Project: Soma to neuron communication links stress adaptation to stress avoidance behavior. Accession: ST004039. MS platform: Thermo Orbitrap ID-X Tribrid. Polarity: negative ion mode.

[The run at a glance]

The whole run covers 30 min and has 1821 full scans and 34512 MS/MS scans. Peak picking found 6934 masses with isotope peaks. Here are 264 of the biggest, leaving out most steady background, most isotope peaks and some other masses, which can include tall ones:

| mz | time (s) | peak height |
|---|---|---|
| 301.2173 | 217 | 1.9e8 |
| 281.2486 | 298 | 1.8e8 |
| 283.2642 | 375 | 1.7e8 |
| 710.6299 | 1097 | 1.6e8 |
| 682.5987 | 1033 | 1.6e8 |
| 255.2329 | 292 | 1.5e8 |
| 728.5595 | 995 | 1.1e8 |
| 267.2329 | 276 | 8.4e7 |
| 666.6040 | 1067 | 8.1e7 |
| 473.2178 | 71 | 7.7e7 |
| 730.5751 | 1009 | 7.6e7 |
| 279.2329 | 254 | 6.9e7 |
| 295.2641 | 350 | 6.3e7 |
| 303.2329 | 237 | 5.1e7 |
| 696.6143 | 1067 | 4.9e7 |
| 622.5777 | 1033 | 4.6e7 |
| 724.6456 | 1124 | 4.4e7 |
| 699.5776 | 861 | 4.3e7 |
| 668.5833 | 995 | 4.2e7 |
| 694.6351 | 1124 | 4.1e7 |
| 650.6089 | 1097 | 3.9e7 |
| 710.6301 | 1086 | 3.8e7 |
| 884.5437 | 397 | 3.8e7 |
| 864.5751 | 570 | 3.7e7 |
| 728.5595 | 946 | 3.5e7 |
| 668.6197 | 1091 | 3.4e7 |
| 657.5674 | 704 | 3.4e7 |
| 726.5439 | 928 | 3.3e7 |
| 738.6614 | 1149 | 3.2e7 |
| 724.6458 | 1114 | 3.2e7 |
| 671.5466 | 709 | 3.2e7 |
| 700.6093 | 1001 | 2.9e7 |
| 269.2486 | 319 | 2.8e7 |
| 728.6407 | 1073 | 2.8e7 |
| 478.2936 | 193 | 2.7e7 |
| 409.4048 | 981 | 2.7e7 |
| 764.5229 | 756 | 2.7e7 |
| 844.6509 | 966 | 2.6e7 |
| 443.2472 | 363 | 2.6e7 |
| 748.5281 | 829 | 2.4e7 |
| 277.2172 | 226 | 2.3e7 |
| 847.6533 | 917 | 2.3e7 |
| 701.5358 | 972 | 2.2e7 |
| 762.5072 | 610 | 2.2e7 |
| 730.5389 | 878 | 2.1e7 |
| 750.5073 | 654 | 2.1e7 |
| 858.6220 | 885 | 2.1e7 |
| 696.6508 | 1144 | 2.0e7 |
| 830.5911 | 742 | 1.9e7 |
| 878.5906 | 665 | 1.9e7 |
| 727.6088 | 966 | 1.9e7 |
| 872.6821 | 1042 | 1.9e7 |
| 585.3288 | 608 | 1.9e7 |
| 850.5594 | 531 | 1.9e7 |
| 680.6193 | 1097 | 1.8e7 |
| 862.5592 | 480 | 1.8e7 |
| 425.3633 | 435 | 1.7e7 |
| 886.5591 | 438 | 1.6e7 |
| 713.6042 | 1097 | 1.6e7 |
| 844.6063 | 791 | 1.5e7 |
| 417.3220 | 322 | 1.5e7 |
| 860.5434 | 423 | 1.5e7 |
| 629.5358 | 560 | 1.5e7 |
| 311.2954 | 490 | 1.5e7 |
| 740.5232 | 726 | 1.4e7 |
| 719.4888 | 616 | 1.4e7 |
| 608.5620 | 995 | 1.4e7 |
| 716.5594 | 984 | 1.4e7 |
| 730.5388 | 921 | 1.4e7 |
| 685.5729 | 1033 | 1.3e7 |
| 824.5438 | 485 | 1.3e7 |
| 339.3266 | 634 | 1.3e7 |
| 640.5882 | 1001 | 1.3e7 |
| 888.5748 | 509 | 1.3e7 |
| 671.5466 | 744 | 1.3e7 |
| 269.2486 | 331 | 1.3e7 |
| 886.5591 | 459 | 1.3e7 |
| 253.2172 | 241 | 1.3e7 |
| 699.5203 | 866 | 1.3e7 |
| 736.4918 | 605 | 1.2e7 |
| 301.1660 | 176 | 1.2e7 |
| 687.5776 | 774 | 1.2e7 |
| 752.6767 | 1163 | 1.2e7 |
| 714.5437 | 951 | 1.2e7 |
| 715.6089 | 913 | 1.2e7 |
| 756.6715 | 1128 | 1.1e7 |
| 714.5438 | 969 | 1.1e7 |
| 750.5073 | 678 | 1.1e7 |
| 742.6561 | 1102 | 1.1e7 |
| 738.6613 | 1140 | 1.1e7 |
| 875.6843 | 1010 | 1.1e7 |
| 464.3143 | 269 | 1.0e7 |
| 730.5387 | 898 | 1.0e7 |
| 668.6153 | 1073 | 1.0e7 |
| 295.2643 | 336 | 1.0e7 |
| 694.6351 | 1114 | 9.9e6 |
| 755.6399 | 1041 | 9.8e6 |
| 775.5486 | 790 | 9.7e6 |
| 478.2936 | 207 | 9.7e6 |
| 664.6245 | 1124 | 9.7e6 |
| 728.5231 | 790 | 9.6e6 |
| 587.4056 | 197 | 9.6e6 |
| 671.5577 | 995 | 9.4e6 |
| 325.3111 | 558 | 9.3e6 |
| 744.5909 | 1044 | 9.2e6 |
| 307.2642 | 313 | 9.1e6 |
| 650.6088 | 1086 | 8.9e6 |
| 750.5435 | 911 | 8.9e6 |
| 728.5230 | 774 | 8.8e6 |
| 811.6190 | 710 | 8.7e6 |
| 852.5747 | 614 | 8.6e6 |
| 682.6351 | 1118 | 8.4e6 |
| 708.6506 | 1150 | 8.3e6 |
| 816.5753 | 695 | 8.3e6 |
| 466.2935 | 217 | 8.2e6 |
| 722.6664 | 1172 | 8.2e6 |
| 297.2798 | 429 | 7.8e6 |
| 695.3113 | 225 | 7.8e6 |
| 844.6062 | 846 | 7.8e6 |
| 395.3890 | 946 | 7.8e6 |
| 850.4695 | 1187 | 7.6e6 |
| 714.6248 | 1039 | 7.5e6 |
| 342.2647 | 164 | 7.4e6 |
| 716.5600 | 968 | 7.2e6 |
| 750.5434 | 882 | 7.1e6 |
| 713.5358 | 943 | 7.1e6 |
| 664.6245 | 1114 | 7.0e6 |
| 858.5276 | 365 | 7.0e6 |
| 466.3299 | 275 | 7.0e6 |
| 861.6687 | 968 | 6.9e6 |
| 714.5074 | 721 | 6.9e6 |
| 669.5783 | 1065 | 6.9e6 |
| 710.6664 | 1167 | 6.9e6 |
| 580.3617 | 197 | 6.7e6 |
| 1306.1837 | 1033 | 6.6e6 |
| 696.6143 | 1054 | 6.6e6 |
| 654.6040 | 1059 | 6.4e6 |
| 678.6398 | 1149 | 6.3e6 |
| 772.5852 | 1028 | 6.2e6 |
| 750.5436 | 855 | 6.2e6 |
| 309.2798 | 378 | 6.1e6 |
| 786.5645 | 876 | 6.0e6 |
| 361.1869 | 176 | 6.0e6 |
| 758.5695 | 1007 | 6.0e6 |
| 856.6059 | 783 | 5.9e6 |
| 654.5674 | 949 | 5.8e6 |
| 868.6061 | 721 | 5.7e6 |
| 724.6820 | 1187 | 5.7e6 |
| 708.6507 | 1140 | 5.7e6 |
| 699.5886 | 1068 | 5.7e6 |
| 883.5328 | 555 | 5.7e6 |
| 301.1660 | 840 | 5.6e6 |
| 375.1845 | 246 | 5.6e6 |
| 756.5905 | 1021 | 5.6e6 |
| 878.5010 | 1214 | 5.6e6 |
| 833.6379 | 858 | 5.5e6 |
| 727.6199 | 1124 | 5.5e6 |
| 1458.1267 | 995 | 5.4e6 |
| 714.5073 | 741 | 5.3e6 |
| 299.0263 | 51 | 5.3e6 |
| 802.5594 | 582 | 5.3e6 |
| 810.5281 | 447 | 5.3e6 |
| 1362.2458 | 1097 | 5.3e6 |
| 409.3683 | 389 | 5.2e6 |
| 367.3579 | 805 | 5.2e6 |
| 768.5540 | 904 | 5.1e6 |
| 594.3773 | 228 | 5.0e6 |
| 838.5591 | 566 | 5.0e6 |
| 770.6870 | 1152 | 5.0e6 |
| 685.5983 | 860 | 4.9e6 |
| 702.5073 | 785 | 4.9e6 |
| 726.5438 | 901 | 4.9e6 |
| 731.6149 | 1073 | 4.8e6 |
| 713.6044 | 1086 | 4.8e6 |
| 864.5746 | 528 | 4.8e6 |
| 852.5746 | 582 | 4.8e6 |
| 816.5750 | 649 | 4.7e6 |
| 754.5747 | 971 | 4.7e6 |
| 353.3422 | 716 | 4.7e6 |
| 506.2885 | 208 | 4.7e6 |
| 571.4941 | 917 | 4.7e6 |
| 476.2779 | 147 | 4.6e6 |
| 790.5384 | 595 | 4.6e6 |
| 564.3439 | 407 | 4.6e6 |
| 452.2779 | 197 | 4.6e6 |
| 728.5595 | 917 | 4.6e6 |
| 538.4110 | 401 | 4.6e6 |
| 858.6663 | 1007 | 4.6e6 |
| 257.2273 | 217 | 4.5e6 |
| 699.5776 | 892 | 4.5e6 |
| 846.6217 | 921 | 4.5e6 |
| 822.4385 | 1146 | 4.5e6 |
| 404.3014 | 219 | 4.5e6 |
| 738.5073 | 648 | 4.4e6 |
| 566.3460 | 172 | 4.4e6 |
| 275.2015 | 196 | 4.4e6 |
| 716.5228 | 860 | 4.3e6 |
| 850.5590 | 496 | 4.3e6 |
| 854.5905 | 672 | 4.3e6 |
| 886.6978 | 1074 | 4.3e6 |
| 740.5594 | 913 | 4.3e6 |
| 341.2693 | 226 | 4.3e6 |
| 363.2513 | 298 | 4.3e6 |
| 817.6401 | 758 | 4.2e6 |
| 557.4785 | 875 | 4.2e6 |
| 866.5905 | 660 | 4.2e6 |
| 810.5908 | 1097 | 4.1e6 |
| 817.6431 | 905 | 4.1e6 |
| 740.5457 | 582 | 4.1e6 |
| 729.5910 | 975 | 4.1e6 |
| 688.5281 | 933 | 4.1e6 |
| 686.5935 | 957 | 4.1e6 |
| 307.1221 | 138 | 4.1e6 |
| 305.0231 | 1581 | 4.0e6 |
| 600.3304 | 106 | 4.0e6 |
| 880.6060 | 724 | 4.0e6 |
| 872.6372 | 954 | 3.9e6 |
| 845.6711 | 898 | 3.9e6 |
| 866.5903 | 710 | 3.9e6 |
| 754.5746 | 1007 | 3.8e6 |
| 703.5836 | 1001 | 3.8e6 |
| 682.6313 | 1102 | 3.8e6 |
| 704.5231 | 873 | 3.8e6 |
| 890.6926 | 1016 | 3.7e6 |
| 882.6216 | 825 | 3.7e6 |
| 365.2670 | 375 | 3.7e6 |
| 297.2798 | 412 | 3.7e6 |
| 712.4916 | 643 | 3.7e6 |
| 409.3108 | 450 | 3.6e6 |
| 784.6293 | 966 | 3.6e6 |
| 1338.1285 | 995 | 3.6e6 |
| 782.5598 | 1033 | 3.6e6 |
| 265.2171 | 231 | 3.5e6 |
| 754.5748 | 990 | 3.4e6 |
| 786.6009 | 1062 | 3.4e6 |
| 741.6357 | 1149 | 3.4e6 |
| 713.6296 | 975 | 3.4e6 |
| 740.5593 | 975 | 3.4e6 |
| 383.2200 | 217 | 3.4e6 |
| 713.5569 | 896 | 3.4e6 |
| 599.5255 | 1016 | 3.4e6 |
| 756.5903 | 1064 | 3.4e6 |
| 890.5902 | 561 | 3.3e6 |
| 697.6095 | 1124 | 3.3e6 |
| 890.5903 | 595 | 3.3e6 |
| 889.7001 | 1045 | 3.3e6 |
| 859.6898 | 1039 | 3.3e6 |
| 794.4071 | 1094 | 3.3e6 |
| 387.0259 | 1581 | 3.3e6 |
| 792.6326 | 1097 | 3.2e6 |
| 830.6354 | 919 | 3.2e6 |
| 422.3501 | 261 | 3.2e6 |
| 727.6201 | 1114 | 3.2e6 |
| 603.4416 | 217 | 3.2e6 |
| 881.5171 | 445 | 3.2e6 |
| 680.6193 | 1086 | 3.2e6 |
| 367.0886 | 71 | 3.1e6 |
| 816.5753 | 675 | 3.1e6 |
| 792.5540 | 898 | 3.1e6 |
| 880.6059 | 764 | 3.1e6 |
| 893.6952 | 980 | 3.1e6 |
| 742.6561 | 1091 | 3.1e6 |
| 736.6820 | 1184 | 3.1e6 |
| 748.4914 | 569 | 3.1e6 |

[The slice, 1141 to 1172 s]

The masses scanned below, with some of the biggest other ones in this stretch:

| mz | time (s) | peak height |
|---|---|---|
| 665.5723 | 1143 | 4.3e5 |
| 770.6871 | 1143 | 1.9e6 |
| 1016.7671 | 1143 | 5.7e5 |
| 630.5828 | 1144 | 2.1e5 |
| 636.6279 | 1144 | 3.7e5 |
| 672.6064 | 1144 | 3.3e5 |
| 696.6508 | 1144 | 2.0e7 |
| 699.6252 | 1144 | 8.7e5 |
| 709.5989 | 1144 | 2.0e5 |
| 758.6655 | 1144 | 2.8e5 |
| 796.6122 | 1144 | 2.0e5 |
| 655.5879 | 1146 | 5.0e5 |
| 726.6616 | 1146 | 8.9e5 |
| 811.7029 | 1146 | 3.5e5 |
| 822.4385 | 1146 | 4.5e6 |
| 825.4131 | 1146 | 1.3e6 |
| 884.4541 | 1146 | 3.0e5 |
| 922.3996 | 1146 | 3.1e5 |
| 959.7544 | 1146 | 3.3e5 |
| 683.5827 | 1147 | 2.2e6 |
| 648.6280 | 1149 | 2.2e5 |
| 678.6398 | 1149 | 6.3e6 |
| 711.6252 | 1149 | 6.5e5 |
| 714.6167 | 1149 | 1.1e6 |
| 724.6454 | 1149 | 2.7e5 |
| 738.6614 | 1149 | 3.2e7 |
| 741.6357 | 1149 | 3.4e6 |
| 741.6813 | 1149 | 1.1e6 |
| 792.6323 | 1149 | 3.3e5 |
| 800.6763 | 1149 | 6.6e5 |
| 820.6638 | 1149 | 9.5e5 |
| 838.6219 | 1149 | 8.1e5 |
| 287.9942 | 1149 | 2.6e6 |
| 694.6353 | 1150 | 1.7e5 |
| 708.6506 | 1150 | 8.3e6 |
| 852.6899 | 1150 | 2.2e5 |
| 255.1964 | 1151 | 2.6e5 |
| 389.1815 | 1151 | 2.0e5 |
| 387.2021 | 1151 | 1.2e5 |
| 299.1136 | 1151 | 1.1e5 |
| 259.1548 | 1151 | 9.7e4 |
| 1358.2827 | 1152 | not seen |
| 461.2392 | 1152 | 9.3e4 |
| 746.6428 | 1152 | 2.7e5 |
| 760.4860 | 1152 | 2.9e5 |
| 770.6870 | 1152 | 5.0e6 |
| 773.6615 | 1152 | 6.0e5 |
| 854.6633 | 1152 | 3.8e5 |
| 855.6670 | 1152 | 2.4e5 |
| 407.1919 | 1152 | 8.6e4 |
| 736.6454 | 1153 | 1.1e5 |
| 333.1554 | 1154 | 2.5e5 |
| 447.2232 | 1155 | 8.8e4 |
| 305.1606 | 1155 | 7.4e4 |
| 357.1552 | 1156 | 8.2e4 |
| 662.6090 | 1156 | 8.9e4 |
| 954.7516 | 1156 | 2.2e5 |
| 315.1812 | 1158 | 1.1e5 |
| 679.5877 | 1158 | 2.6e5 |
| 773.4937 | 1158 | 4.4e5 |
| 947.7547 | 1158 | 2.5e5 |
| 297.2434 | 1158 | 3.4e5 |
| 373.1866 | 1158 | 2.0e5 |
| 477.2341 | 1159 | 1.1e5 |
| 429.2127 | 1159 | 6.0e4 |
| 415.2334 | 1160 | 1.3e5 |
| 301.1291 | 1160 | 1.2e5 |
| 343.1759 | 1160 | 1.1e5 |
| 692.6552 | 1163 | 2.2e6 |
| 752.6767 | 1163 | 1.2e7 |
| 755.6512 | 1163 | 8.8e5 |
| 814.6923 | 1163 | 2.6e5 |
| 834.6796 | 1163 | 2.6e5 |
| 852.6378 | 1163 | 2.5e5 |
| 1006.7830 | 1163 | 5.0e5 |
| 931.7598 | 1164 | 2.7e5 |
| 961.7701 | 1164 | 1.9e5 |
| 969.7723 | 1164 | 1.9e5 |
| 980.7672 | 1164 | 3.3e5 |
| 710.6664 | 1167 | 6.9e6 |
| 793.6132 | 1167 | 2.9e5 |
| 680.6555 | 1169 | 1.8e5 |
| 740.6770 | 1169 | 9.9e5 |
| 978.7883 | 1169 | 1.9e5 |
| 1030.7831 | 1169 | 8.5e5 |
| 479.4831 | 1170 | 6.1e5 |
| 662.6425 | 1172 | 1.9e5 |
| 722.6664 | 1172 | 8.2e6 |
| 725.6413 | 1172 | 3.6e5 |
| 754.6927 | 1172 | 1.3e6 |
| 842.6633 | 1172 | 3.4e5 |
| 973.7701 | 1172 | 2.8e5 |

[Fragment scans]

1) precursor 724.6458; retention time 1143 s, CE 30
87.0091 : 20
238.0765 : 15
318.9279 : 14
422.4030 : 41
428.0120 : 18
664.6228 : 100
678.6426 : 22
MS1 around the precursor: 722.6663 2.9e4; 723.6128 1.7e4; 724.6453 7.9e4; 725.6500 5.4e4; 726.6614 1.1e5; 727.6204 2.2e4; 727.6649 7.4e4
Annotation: Ion formula C44H86NO6-; adduct and structure open. This scan alone may not settle the call.

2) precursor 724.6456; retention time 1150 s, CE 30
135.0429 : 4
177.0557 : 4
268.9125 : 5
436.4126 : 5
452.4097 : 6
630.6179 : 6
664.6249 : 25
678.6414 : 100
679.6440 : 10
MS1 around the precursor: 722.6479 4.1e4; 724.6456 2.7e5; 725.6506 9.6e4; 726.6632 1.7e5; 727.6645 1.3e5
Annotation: Ion formula C44H86NO6-; adduct and structure open.
Assigned peaks:
  177.0557 C10H9O3-
  452.4097 C28H54NO3-
  630.6179 C42H80NO2- loss of C2H6O4
  664.6249 C42H82NO4- loss of C2H4O2
  678.6414 C43H84NO4- loss of CH2O2

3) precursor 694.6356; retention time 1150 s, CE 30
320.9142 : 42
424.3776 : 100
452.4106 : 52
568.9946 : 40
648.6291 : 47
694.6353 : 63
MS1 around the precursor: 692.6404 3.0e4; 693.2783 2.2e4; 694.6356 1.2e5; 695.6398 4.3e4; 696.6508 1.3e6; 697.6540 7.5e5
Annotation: Ion formula C43H84NO5-; adduct and structure open.

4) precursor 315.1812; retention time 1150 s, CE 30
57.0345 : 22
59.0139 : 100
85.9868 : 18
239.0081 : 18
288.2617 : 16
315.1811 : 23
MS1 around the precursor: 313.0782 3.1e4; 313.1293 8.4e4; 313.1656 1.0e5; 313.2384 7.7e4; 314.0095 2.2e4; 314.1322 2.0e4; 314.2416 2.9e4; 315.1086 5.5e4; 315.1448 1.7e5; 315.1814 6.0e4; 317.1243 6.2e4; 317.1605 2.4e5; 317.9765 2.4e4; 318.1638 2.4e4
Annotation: Tentative composition C16H27O6-. The spectrum may be mixed.
Assigned peaks:
  57.0345 C3H5O-
  59.0139 C2H3O2-
  315.1811 precursor

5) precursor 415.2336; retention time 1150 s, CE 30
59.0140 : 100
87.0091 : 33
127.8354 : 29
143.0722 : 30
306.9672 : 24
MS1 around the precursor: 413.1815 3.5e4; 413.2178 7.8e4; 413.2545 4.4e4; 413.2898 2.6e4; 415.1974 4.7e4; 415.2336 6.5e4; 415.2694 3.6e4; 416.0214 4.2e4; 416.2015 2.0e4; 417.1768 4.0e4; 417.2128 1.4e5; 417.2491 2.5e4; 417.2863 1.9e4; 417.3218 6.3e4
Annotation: Tentative composition C21H35O8-. The spectrum may be mixed.
Assigned peaks:
  59.0140 C2H3O2-
  87.0091 C3H3O3-
  143.0722 C7H11O3-

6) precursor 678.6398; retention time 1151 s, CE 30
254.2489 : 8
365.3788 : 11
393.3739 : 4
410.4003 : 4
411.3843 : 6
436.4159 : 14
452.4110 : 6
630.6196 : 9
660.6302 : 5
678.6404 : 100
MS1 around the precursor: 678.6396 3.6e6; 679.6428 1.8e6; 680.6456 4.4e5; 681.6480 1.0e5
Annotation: Elutes with scan 1, and together they fit one molecule, C43H85NO4, as [M+HCOO]- there and [M-H]- here. So this ion is probably C43H84NO4-.
Assigned peaks:
  254.2489 C16H32NO-
  365.3788 C25H49O-
  393.3739 C26H49O2-
  410.4003 C26H52NO2-
  411.3843 C26H51O3-
  436.4159 C28H54NO2-
  452.4110 C28H54NO3-
  630.6196 C42H80NO2- loss of CH4O2
  660.6302 C43H82NO3- loss of H2O
  678.6404 precursor

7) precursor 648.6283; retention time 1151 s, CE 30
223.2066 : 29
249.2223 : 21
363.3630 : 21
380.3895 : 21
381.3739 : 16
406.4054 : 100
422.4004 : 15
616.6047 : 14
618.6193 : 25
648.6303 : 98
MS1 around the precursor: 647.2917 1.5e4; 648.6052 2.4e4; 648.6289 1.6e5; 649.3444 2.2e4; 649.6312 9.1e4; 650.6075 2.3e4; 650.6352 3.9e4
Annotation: [M-H]- of Cer 42:1;O2, C42H83NO3.
Assigned peaks:
  223.2066 C15H27O-
  249.2223 C17H29O-
  363.3630 C25H47O-
  380.3895 C25H50NO-
  381.3739 C25H49O2-
  406.4054 C27H52NO-
  422.4004 C27H52NO2-
  616.6047 C41H78NO2- loss of CH4O
  618.6193 C41H80NO2- loss of CH2O
  648.6303 precursor

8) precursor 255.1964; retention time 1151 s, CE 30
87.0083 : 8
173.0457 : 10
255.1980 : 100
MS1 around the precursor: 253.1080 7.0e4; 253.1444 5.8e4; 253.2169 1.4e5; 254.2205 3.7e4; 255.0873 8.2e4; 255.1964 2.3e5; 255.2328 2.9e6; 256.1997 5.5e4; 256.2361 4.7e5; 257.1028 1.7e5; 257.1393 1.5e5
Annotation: Tentative composition C15H27O3-. The spectrum may be mixed.

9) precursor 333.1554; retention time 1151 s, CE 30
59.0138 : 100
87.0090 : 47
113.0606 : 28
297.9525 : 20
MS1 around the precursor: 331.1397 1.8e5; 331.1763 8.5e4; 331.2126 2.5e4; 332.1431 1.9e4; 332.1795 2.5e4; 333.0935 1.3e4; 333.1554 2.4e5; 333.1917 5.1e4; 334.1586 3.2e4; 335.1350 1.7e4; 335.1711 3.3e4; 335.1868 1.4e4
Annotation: Tentative composition C15H25O8-.
Assigned peaks:
  59.0138 C2H3O2-
  87.0090 C3H3O3-
  113.0606 C6H9O2-

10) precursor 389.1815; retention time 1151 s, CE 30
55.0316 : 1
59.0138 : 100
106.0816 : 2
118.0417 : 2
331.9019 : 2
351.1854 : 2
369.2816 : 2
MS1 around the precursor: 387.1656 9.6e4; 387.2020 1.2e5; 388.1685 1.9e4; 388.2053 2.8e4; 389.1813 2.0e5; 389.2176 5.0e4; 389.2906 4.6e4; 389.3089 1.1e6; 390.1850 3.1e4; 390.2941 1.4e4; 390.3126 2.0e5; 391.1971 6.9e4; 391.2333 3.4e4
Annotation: Tentative composition C18H29O9-. The spectrum may be mixed.
Assigned peaks:
  59.0138 C2H3O2-

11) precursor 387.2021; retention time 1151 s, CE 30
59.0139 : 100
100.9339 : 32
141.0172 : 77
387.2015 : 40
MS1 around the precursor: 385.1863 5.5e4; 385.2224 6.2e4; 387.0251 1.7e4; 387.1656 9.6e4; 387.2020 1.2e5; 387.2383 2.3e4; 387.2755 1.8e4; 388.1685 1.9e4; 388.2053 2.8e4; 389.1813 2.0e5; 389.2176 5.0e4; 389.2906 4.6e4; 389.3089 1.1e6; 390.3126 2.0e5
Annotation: Tentative composition C19H31O8-. This scan alone may not settle the call. The spectrum may be mixed.

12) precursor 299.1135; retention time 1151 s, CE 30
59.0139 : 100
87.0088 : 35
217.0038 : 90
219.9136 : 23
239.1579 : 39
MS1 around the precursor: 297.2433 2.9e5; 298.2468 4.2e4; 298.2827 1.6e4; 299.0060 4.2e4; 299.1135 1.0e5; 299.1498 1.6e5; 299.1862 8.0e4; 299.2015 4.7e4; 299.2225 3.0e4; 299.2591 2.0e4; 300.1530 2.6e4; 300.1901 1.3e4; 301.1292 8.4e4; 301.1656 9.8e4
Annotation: Tentative composition C14H19O7-. The spectrum may be mixed.

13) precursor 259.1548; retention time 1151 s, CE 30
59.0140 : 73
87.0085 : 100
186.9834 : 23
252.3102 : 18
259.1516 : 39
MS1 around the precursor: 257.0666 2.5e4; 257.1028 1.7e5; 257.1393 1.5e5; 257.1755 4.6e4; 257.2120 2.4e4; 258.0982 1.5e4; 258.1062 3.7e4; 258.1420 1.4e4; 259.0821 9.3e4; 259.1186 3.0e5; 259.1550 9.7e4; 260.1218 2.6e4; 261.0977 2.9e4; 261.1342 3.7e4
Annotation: C13H23O5-; most likely C13H24O5 as [M-H]-. No structure assigned. The spectrum may be mixed.
Assigned peaks:
  59.0140 C2H3O2-
  87.0085 C3H3O3-

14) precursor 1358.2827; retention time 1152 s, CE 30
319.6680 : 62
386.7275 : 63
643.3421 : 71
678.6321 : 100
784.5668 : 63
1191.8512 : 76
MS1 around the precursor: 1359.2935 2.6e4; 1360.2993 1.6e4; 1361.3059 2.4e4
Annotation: Tentative composition C86H169N2O8-. Another ion of the same compound would help confirm this. Much of the strong signal is not assigned to this ion.

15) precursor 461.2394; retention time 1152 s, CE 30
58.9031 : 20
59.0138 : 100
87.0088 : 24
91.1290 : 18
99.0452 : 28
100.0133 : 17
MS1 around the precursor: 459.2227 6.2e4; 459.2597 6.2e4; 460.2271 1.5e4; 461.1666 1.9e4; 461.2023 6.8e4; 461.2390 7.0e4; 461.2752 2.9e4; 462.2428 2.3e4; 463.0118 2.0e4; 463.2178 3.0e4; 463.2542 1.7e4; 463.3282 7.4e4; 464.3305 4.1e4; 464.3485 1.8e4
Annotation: Ion formula C22H37O10-; adduct and structure open. This scan alone may not settle the call. The spectrum may be mixed.
Assigned peaks:
  59.0138 C2H3O2-
  87.0088 C3H3O3-
  99.0452 C5H7O2-

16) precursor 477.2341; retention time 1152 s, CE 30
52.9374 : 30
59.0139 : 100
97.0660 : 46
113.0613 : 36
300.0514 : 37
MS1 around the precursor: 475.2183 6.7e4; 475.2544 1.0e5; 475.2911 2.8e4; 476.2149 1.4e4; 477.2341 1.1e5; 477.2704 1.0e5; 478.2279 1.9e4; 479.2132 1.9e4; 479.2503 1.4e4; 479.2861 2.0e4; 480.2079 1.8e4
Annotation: Tentative composition C22H37O11-. This scan alone may not settle the call.
Assigned peaks:
  59.0139 C2H3O2-
  97.0660 C6H9O-
  113.0613 C6H9O2-

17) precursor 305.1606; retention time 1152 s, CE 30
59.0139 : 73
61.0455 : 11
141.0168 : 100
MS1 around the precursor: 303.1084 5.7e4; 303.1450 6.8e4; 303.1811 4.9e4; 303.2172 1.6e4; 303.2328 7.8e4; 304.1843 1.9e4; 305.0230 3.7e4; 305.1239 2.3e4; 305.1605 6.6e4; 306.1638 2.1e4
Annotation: Ion formula C14H25O7-; adduct and structure open. Another ion of the same compound would help confirm this. Much of the strong signal is not assigned to this ion.

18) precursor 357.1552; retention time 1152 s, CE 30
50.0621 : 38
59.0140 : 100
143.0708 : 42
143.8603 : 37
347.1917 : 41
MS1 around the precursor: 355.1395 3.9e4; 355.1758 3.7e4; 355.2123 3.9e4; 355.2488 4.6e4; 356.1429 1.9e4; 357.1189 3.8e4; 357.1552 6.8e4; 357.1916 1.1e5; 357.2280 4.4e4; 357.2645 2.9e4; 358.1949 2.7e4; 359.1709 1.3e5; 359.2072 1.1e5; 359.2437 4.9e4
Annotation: Tentative composition C17H25O8-. The spectrum may be mixed.
Assigned peaks:
  59.0140 C2H3O2-
  143.0708 C7H11O3-

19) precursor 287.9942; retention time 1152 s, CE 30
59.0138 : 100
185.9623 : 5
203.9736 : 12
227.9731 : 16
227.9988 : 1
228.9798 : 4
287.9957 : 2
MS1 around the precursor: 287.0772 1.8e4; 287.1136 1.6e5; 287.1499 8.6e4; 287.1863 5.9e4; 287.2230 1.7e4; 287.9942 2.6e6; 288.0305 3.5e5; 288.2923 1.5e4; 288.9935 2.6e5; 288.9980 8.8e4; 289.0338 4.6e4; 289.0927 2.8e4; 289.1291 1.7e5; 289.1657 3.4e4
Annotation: Losses from the precursor: C2H4O2 to 227.9731. Tentative formulas, best first: C8H8N3O5P2-, score 0.67; C6H11NO8PS-, score 0.15. If right, neutral C8H9N3O5P2, [M-H]-. Under C8H8N3O5P2-: fragments: 227.9731 C6H4N3O3P2-, 203.9736 C4H4N3O3P2-, 59.0138 C2H3O2-.

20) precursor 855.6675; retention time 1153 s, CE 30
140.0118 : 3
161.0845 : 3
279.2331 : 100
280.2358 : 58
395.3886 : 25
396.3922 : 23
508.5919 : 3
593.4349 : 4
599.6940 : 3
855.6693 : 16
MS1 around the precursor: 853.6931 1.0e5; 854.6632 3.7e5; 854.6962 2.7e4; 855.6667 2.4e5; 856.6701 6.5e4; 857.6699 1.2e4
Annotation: Probably PE 44:2, C49H94NO8P, as [M-H]-. What was isolated is the M+1 isotope of that ion.

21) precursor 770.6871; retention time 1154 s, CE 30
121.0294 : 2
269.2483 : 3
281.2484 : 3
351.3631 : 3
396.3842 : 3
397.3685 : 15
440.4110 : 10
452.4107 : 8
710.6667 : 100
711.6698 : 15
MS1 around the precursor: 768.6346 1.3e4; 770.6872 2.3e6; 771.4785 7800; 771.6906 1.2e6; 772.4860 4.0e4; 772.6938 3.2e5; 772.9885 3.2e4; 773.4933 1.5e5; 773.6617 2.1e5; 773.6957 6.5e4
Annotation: C46H92NO7-; most likely C44H89NO5 as [M+CH3COO]-. No structure assigned.
Assigned peaks:
  397.3685 C25H49O3-
  440.4110 C27H54NO3-
  452.4107 C28H54NO3-
  710.6667 C44H88NO5- loss of C2H4O2

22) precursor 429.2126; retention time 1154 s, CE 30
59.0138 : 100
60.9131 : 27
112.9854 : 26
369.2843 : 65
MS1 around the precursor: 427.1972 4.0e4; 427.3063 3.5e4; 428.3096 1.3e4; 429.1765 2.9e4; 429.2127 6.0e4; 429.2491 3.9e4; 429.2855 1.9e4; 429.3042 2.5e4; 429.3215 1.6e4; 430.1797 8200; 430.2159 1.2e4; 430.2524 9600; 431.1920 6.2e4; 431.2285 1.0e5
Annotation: Tentative composition C21H33O9-. Another ion of the same compound would help confirm this. Much of the strong signal is not assigned to this ion. The spectrum may be mixed.

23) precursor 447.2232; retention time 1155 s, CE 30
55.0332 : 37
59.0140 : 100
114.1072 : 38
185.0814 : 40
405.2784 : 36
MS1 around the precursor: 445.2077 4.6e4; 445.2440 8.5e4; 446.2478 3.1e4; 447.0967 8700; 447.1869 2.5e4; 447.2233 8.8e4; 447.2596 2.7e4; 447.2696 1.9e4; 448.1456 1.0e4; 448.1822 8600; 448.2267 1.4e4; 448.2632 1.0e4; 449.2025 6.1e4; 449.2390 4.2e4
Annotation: Tentative composition C21H35O10-.
Assigned peaks:
  59.0140 C2H3O2-
  185.0814 C9H13O4-

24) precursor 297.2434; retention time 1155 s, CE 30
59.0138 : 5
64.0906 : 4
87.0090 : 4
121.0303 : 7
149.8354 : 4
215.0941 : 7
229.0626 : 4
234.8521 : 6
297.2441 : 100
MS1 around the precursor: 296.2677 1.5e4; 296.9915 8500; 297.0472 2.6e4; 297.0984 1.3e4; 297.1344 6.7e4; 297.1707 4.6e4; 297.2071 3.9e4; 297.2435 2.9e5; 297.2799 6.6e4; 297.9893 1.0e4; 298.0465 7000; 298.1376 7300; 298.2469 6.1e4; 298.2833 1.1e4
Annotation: Ion formula C18H33O3-; adduct and structure open. This scan alone may not settle the call.

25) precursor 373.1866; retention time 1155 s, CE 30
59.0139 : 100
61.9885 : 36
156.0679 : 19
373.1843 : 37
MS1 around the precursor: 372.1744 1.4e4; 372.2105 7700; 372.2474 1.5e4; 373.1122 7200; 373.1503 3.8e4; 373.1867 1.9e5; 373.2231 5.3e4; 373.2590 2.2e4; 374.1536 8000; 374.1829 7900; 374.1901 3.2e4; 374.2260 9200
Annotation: Tentative composition C18H29O8-.
Assigned peaks:
  59.0139 C2H3O2-
  373.1843 precursor

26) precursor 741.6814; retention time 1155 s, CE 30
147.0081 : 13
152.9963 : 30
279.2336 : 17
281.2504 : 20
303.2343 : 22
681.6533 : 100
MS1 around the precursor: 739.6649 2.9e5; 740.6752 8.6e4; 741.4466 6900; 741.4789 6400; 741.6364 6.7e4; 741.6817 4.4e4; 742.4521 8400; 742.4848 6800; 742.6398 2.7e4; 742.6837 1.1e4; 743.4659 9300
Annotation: Tentative composition C45H90NO6-. What was isolated is the M+1 isotope of that ion. The spectrum may be mixed.

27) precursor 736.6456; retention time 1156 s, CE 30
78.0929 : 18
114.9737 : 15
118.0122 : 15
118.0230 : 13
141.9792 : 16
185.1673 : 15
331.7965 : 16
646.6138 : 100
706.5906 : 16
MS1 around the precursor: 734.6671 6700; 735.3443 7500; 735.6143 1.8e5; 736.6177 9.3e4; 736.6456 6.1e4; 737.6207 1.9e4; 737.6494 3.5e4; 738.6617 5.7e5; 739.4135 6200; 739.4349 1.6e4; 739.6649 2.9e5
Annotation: Tentative formulas, best first: C45H86NO6-, score 0.35. The spectrum may be mixed.

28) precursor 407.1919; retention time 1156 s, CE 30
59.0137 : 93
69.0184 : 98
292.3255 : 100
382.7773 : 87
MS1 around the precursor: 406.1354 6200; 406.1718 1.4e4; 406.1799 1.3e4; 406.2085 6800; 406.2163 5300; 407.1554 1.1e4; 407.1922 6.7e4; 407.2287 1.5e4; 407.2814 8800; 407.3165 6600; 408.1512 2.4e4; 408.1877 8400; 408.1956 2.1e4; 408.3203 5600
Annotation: Tentative composition C18H31O10-. This scan alone may not settle the call.

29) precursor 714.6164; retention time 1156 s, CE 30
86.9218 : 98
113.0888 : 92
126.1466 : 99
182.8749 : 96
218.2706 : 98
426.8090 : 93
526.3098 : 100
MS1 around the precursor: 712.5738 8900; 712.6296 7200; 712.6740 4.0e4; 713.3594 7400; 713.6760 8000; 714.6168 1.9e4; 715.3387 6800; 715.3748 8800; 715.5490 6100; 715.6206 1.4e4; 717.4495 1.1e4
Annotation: This mass peaks at the same time as that of scan 1, and together they fit one molecule, C43H85NO4, as [M+HCOO]- there and [M+Cl]- here. So this ion is probably C43H85ClNO4-.

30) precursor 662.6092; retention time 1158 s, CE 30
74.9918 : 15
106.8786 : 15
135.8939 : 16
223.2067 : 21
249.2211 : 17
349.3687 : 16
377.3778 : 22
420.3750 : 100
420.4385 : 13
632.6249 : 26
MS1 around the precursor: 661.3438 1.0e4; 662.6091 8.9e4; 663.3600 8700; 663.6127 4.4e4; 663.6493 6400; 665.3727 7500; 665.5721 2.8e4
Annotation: Tentative formulas, best first: C42H80NO4-, score 0.54. Under C42H80NO4-: peaks explained: 377.3778 C26H49O-, 223.2067 C15H27O-.

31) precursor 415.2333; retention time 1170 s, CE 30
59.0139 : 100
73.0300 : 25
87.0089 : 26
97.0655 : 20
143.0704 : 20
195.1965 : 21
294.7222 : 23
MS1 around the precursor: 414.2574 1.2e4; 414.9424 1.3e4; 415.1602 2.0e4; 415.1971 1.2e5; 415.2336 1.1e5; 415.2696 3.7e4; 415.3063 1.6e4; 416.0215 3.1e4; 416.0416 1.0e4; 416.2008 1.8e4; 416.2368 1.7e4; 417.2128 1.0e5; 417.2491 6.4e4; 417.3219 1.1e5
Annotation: Ion formula C21H35O8-; adduct and structure open.
Assigned peaks:
  59.0139 C2H3O2-
  73.0300 C3H5O2-
  87.0089 C3H3O3-
  97.0655 C6H9O-

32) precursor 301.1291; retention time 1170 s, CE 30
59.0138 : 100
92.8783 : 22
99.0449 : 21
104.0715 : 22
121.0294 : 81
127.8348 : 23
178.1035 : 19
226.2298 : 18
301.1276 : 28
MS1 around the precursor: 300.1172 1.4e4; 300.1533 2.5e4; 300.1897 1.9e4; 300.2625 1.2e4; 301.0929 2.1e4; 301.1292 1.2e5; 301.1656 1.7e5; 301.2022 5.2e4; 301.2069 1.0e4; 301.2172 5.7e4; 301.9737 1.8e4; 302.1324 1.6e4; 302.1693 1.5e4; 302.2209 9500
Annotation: Tentative composition C14H21O7-. This scan alone may not settle the call. The spectrum may be mixed.
Assigned peaks:
  59.0138 C2H3O2-
  99.0449 C5H7O2-
  121.0294 C7H5O2-
  301.1276 precursor

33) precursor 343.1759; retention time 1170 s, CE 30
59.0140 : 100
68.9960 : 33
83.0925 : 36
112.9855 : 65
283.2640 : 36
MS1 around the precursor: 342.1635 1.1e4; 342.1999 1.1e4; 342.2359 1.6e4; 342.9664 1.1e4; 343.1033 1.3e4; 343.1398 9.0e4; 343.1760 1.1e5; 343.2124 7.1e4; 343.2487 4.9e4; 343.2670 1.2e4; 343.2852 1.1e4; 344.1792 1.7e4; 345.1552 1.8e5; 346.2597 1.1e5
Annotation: Ion formula C17H27O7-; adduct and structure open. Much of the strong signal is not assigned to this ion. The spectrum may be mixed.

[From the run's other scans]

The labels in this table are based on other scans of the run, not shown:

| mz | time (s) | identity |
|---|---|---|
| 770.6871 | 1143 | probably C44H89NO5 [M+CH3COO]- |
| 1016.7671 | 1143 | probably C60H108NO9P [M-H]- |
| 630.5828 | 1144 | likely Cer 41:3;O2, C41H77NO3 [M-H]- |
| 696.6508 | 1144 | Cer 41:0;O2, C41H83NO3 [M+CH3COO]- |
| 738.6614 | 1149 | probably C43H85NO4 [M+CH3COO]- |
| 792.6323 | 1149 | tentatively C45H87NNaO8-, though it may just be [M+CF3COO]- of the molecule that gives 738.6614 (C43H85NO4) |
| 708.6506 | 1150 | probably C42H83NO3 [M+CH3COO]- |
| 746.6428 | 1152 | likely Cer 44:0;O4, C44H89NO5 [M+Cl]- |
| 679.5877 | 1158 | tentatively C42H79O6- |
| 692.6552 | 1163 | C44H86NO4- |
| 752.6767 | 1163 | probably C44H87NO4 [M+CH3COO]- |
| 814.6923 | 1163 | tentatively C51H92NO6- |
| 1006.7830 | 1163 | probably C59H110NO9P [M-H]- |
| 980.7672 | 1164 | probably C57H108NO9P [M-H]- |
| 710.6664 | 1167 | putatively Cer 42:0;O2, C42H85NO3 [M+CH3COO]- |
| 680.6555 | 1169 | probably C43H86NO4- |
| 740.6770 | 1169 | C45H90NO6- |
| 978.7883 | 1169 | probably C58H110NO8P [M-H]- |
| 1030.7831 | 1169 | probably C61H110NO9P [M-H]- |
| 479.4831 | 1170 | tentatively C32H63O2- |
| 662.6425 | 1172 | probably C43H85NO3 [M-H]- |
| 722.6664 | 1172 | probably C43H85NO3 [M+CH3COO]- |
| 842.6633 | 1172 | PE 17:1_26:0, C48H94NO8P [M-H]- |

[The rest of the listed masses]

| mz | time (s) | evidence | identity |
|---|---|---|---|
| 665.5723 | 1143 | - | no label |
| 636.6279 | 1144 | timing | probably [M-H]- of the molecule that gives 696.6508 (Cer 41:0;O2) |
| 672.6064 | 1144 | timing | probably [M+Cl]- of the molecule that gives 696.6508 (Cer 41:0;O2) |
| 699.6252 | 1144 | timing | probably [M+NO3]- of the molecule that gives 696.6508 (Cer 41:0;O2) |
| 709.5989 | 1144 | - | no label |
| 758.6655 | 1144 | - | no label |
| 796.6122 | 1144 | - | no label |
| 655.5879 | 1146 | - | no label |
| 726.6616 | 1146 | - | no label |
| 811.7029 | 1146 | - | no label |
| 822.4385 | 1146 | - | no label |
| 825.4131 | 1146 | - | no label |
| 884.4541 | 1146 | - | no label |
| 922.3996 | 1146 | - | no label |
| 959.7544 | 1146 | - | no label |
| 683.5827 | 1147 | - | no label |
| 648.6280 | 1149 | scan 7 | Cer 42:1;O2, C42H83NO3 [M-H]- |
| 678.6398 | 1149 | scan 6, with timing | probably [M-H]- of the molecule that gives 738.6614 (C43H85NO4) |
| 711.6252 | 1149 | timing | probably [M+NO3]- of the molecule that gives 648.6280 (Cer 42:1;O2) |
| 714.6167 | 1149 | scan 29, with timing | probably [M+Cl]- of the molecule that gives 738.6614 (C43H85NO4) |
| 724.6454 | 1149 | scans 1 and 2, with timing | probably [M+HCOO]- of the molecule that gives 738.6614 (C43H85NO4) |
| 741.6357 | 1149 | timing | probably [M+NO3]- of the molecule that gives 738.6614 (C43H85NO4) |
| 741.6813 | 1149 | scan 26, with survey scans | probably an isotope peak of 738.6614 |
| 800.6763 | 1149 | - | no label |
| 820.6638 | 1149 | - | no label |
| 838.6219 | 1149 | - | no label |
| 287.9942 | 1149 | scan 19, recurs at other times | no label (perhaps background, or a peak's tail) |
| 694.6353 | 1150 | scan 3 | probably C43H84NO5- |
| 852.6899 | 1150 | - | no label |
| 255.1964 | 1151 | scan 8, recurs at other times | tentatively C15H27O3- (the spectrum may be mixed) (perhaps background, or a peak's tail) |
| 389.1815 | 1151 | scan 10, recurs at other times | tentatively C18H29O9- (the spectrum may be mixed) (perhaps background, or a peak's tail) |
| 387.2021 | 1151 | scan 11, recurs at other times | tentatively C19H31O8- (the spectrum may be mixed) (perhaps background, or a peak's tail) |
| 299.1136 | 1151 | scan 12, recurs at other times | tentatively C14H19O7- (the spectrum may be mixed) (perhaps background, or a peak's tail) |
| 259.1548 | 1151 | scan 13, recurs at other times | probably C13H24O5 [M-H]- (the spectrum may be mixed) (perhaps background, or a peak's tail) |
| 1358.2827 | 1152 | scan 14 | tentatively C86H169N2O8- (the spectrum may be mixed) (not in the survey scan, so doubtful) |
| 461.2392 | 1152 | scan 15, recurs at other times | probably C22H37O10- (the spectrum may be mixed) (perhaps background, or a peak's tail) |
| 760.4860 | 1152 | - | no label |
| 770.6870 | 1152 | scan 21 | probably C44H89NO5 [M+CH3COO]- |
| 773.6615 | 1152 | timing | probably [M+NO3]- of the molecule that gives 746.6428 (likely Cer 44:0;O4) |
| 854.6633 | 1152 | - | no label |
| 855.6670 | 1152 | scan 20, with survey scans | probably an isotope peak of 854.6633 |
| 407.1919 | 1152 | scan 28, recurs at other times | tentatively C18H31O10- (perhaps background, or a peak's tail) |
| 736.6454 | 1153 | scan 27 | no label |
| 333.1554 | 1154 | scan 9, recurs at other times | tentatively C15H25O8- (perhaps background, or a peak's tail) |
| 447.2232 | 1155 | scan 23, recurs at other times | tentatively C21H35O10- (perhaps background, or a peak's tail) |
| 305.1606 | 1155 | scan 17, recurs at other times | probably C14H25O7- (the spectrum may be mixed) (perhaps background, or a peak's tail) |
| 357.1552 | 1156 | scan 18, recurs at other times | tentatively C17H25O8- (the spectrum may be mixed) (perhaps background, or a peak's tail) |
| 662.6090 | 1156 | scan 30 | no label |
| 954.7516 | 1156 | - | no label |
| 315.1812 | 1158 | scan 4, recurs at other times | tentatively C16H27O6- (the spectrum may be mixed) (perhaps background, or a peak's tail) |
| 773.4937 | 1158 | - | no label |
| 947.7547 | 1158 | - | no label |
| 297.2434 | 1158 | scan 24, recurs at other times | probably C18H33O3- (perhaps background, or a peak's tail) |
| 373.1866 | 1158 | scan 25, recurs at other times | tentatively C18H29O8- (perhaps background, or a peak's tail) |
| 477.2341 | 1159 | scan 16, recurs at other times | tentatively C22H37O11- (perhaps background, or a peak's tail) |
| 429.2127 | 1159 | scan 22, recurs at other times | tentatively C21H33O9- (the spectrum may be mixed) (perhaps background, or a peak's tail) |
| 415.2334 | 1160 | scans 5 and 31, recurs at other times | tentatively C21H35O8- (the spectrum may be mixed) (perhaps background, or a peak's tail) |
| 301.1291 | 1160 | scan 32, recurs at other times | tentatively C14H21O7- (the spectrum may be mixed) (perhaps background, or a peak's tail) |
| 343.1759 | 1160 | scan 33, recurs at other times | probably C17H27O7- (the spectrum may be mixed) (perhaps background, or a peak's tail) |
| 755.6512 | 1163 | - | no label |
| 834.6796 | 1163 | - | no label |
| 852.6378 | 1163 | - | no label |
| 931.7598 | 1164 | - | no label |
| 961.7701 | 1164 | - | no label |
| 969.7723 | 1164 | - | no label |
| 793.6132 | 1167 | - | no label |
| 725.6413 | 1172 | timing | probably [M+NO3]- of the molecule that gives 722.6664 (C43H85NO3) |
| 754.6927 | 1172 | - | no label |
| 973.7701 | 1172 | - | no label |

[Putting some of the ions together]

- At 1144 s, 4 masses probably come from one molecule, Cer 41:0;O2 (C41H83NO3): 696.6508 [M+CH3COO]-, 636.6279 [M-H]-, 672.6064 [M+Cl]- and 699.6252 [M+NO3]-.
- At 1149 s, 2 masses probably come from one molecule, Cer 42:1;O2 (C42H83NO3): 648.6280 [M-H]- and 711.6252 [M+NO3]-.
- At 1149 s, 5 masses probably come from one molecule, C43H85NO4: 738.6614 [M+CH3COO]-, 678.6398 [M-H]-, 724.6454 [M+HCOO]-, 714.6167 [M+Cl]- and 741.6357 [M+NO3]-.
- At 1152 s, 2 masses probably come from one molecule, likely Cer 44:0;O4 (C44H89NO5): 746.6428 [M+Cl]- and 773.6615 [M+NO3]-.
- At 1172 s, 2 masses probably come from one molecule, C43H85NO3: 722.6664 [M+CH3COO]- and 725.6413 [M+NO3]-.